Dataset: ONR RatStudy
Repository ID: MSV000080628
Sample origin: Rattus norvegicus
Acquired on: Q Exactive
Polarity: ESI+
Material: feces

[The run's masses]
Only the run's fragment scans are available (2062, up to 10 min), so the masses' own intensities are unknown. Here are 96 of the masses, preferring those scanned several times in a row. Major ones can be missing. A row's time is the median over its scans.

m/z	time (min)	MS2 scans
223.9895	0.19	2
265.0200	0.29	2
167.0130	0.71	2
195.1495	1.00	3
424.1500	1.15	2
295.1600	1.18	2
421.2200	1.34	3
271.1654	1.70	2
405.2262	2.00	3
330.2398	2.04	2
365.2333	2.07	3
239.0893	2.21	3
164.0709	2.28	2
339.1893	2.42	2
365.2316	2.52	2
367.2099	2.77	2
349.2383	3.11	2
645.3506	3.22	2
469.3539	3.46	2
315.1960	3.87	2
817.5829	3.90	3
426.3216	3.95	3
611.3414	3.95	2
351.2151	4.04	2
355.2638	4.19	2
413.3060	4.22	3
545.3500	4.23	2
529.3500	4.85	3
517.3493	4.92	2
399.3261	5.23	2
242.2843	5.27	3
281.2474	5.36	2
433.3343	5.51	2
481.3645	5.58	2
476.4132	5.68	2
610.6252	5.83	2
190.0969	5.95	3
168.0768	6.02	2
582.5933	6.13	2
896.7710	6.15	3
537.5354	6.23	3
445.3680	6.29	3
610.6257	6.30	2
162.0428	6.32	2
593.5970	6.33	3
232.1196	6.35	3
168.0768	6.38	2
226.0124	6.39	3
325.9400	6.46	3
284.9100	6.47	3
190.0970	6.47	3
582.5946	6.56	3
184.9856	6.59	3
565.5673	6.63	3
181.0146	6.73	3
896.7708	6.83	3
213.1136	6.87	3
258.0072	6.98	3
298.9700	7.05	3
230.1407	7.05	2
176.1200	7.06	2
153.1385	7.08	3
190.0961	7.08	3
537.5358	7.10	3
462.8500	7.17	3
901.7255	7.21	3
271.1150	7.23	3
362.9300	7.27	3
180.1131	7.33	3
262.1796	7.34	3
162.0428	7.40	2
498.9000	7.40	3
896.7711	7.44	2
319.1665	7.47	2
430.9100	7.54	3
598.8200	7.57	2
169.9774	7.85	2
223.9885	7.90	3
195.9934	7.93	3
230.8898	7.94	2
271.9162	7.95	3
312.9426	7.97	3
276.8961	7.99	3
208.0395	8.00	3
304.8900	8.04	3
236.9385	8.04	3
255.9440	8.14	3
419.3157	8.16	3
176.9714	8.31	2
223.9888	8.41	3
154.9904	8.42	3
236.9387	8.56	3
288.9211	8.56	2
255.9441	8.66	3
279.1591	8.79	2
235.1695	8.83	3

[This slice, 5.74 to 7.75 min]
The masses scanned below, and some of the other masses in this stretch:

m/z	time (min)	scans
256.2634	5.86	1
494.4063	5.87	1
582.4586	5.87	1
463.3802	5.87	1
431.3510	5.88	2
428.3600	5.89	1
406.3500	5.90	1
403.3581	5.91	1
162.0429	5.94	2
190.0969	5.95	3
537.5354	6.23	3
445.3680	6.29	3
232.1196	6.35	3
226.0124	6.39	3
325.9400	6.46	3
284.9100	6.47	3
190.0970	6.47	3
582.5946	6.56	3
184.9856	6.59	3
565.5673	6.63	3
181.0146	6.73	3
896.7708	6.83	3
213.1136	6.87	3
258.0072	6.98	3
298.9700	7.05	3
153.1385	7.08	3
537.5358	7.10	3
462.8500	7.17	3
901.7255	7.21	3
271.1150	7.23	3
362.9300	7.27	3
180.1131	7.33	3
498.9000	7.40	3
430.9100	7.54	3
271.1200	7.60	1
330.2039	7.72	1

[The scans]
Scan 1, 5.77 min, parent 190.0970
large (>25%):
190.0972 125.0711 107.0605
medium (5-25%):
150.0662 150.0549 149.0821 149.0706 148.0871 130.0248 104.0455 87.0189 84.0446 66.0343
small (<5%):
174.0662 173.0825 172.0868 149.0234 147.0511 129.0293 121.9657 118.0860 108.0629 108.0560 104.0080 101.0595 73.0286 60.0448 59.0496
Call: Likely formula C10H11N3O ([M+H]+, ion C10H12N3O+). This scan alone may not settle the call.
Annotated peaks: 190.0972 C10H12N3O+ precursor; 174.0662 C9H8N3O+ (CH4 lost); 172.0868 C10H10N3+ (H2O lost); 150.0662 C7H8N3O+ (C3H4 lost); 149.0706 C8H9N2O+ (C2H3N lost); 148.0871 C8H10N3+ (C2H2O lost); 125.0711 C6H9N2O+ (C4H3N lost); 108.0560 C5H6N3+ (C5H6O lost); 107.0605 C6H7N2+ (C4H5NO lost); 84.0446 C4H6NO+; 66.0343 C4H4N+; 60.0448 C2H6NO+; 59.0496 C3H7O+
Chance of each structure for C10H11N3O [M+H]+: Cc1cc(C)n2c(=O)cc(C)nc2n1 (in silico) 16%; none of these 84%

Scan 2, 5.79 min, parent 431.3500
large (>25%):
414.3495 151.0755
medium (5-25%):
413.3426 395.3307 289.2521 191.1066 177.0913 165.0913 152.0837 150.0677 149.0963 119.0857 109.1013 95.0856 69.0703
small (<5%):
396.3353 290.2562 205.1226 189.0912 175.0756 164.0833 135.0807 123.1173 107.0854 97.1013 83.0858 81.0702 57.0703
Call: Composition C28H47O3+; not identified further. This scan alone may not settle the call.
Annotated peaks: 414.3495 C28H46O2+•; 413.3426 C28H45O2+ (H2O lost); 395.3307 C28H43O+ (2 H2O lost); 289.2521 C20H33O+; 205.1226 C13H17O2+; 191.1066 C12H15O2+; 189.0912 C12H13O2+; 177.0913 C11H13O2+; 165.0913 C10H13O2+; 151.0755 C9H11O2+; 150.0677 C9H10O2+•; 149.0963 C10H13O+; 135.0807 C9H11O+; 119.0857 C9H11+; 109.1013 C8H13+; 95.0856 C7H11+; 83.0858 C6H11+; 81.0702 C6H9+; 69.0703 C5H9+

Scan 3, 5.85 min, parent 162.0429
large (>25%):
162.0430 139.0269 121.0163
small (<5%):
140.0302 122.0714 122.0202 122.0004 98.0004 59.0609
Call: Probably not a sample metabolite as such: calcium adduct ion, CaC2H10N4O2+.

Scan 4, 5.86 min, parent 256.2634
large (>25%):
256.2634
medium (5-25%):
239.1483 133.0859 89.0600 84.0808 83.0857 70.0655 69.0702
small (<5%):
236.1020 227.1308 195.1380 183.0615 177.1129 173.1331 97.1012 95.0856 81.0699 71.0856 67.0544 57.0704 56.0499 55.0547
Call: Ion formula probably C16H34NO+.

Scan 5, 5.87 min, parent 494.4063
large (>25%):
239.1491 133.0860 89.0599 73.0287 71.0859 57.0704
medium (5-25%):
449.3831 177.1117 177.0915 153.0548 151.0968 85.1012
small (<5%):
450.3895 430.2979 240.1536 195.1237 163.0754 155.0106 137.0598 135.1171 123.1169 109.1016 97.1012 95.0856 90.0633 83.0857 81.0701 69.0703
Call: Likely formula C26H52O7 ([M+NH4]+, ion C26H56NO7+). Class: Carboxylic acids and derivatives.
Annotated peaks: 449.3831 C25H53O6+ (CH3NO lost); 239.1491 C10H23O6+; 177.0915 C11H13O2+; 153.0548 C8H9O3+; 151.0968 C6H15O4+; 137.0598 C8H9O2+; 97.1012 C7H13+; 95.0856 C7H11+; 85.1012 C6H13+; 83.0857 C6H11+; 81.0701 C6H9+; 73.0287 C3H5O2+; 71.0859 C5H11+; 69.0703 C5H9+; 57.0704 C4H9+
Chance of each structure for C26H52O7 [M+NH4]+: CCCCCCCCCCCCCCCOCCOCCOCCOCCOCCOC=O (in silico) 9%; CCCCCCCCCCCCCCCC(=O)OCCOCCOCCOCCOCCO 5%; none of these 86%

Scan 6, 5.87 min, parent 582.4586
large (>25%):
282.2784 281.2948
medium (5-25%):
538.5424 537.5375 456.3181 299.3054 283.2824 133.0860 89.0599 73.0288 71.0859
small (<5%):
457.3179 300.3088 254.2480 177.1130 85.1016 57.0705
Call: Ion formula probably C30H64NO9+.
Annotated peaks: 456.3181 C21H46NO9+; 282.2784 C18H36NO+; 133.0860 C6H13O3+; 89.0599 C4H9O2+; 73.0288 C3H5O2+; 71.0859 C5H11+

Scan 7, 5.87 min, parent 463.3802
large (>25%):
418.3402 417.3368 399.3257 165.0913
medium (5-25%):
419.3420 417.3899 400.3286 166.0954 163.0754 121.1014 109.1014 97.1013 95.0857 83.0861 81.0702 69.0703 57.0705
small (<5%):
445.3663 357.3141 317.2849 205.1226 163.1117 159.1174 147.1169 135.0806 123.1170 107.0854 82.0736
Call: Likely formula C29H50O4 ([M+H]+, ion C29H51O4+). This scan alone may not settle the call.
Annotated peaks: 445.3663 C29H49O3+ (H2O lost); 417.3368 C27H45O3+ (C2H6O lost); 399.3257 C27H43O2+; 357.3141 C25H41O+; 317.2849 C22H37O+; 205.1226 C13H17O2+; 165.0913 C10H13O2+; 163.1117 C11H15O+; 163.0754 C10H11O2+; 159.1174 C12H15+; 147.1169 C11H15+; 135.0806 C9H11O+; 123.1170 C9H15+; 121.1014 C9H13+; 109.1014 C8H13+; 107.0854 C8H11+; 97.1013 C7H13+; 95.0857 C7H11+; 83.0861 C6H11+; 81.0702 C6H9+; 69.0703 C5H9+; 57.0705 C4H9+
Chance of each structure for C29H50O4 [M+H]+: Cc1c(C)c2c(c(C)c1O)CCC(C)(CCCC(C)CCCC(C)(O)CCCC(C)(C)O)O2 13%; Cc1c(C)c2c(c(C)c1O)CCC(C)(CCCC(C)CC(O)CC(C)CCCC(C)(C)O)O2 3%; CC1=C(C)C(=O)C(CCC(C)(O)CCCC(C)CCCC(C)CCCC(C)CO)=C(C)C1=O 3%; none of these 81%

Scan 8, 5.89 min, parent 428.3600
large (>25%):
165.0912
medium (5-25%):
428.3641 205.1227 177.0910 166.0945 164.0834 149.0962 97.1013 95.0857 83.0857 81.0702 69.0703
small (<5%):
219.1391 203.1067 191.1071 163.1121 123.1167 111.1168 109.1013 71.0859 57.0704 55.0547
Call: By mass alone: 97.1013 C7H13+, 95.0857 C7H11+, 83.0857 C6H11+, 81.0702 C6H9+, 69.0703 C5H9+. No formula scored well. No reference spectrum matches.

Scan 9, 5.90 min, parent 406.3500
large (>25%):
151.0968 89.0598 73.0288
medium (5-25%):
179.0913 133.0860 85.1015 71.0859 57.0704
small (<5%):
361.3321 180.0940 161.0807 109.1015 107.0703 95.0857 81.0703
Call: Ion formula probably C22H48NO5+. This scan alone may not settle the call.
Annotated peaks: 179.0913 C7H15O5+; 151.0968 C6H15O4+; 85.1015 C6H13+; 73.0288 C3H5O2+; 71.0859 C5H11+; 57.0704 C4H9+
Chance of each structure for C22H44O5 [M+NH4]+: CCCCCCCCCCCCCCCOCCOCCOCCOC=O (in silico) 12%; none of these 88%

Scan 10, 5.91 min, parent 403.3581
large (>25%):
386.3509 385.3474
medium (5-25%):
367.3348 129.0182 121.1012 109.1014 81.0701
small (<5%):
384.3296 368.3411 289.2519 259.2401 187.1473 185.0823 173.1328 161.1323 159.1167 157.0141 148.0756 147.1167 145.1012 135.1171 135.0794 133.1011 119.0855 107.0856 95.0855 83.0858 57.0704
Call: Ion formula probably C27H47O2+.
Annotated peaks: 385.3474 C27H45O+ (H2O lost); 367.3348 C27H43+ (2 H2O lost); 159.1167 C12H15+; 135.1171 C10H15+; 121.1012 C9H13+; 109.1014 C8H13+; 95.0855 C7H11+; 81.0701 C6H9+
Chance of each structure for C27H46O2 [M+H]+: 7alpha-Hydroxycholesterol, CC(C)CCCC(C)C1CCC2C3C(O)C=C4CC(O)CCC4(C)C3CCC12C 27%; CC(C)CCCC(C)C1CCC2(O)C3CC=C4CC(O)CCC4(C)C3CCC12C 13%; 5Alpha-Cholestan-3Beta-Ol-6-One, CC(C)CCCC(C)C1CCC2C3CC(=O)C4CC(O)CCC4(C)C3CCC12C 8%; CCCCCCCCC1CCC2C3CC(=O)C4CC(O)CCC4(C)C3CCC12C 5%; 5a-hydroxy-6-ketocholestane, CC(C)CCCC(C)C1CCC2C3CC(=O)C4(O)CCCCC4(C)C3CCC12C 3%; none of these 44%

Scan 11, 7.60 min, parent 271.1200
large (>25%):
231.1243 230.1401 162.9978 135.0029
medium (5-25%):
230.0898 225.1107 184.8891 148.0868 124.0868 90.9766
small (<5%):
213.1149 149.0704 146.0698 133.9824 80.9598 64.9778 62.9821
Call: By mass alone: 148.0868 C8H10N3+, 124.0868 C6H10N3+. No formula scored well. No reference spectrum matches.

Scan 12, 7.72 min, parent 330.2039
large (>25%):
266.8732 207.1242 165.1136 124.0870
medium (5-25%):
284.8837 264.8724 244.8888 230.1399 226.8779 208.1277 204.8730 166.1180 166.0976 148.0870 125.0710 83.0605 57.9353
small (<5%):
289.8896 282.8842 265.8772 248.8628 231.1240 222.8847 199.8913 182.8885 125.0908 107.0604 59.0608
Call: By mass alone: 83.0605 C4H7N2+. Formula candidates: C16H24N7O+, score 0.09. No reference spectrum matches.

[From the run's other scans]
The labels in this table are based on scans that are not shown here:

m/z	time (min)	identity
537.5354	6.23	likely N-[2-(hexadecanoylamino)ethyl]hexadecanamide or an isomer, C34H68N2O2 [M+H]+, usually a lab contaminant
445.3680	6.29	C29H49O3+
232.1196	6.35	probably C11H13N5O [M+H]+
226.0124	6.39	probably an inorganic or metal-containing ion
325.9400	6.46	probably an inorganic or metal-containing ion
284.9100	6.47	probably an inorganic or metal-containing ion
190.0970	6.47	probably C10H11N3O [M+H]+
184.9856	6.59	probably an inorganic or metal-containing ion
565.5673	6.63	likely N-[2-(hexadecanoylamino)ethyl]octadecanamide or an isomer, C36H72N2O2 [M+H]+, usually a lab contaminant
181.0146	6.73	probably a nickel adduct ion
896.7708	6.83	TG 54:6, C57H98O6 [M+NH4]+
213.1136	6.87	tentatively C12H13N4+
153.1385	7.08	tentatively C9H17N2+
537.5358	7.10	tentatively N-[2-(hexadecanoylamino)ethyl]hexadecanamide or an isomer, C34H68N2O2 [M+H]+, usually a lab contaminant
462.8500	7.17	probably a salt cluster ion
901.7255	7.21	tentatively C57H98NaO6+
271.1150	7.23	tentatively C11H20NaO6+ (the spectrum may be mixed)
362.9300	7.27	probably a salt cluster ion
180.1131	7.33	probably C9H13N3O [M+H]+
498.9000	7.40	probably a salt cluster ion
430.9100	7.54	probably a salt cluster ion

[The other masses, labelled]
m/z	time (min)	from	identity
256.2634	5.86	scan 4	tentatively C16H34NO+
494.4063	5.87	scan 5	probably C26H52O7 [M+NH4]+
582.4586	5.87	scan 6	tentatively C30H64NO9+
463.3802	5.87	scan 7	probably C29H50O4 [M+H]+
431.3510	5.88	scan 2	probably C28H47O3+
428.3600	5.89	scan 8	not assigned
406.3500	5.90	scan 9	tentatively C22H48NO5+
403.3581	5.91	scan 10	tentatively C27H47O2+
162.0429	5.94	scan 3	probably a calcium adduct ion
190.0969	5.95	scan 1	probably C10H11N3O [M+H]+
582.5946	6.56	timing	probably [M+NH4]+ of the molecule that gives 565.5673 (likely N-[2-(hexadecanoylamino)ethyl]octadecanamide or an isomer), usually a lab contaminant
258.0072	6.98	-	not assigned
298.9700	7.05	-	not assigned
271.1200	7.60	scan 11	not assigned
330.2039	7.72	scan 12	not assigned

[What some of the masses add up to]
- At 6.63 min, 2 masses probably come from one molecule, likely N-[2-(hexadecanoylamino)ethyl]octadecanamide or an isomer (C36H72N2O2), usually a lab contaminant: 565.5673 [M+H]+ and 582.5946 [M+NH4]+.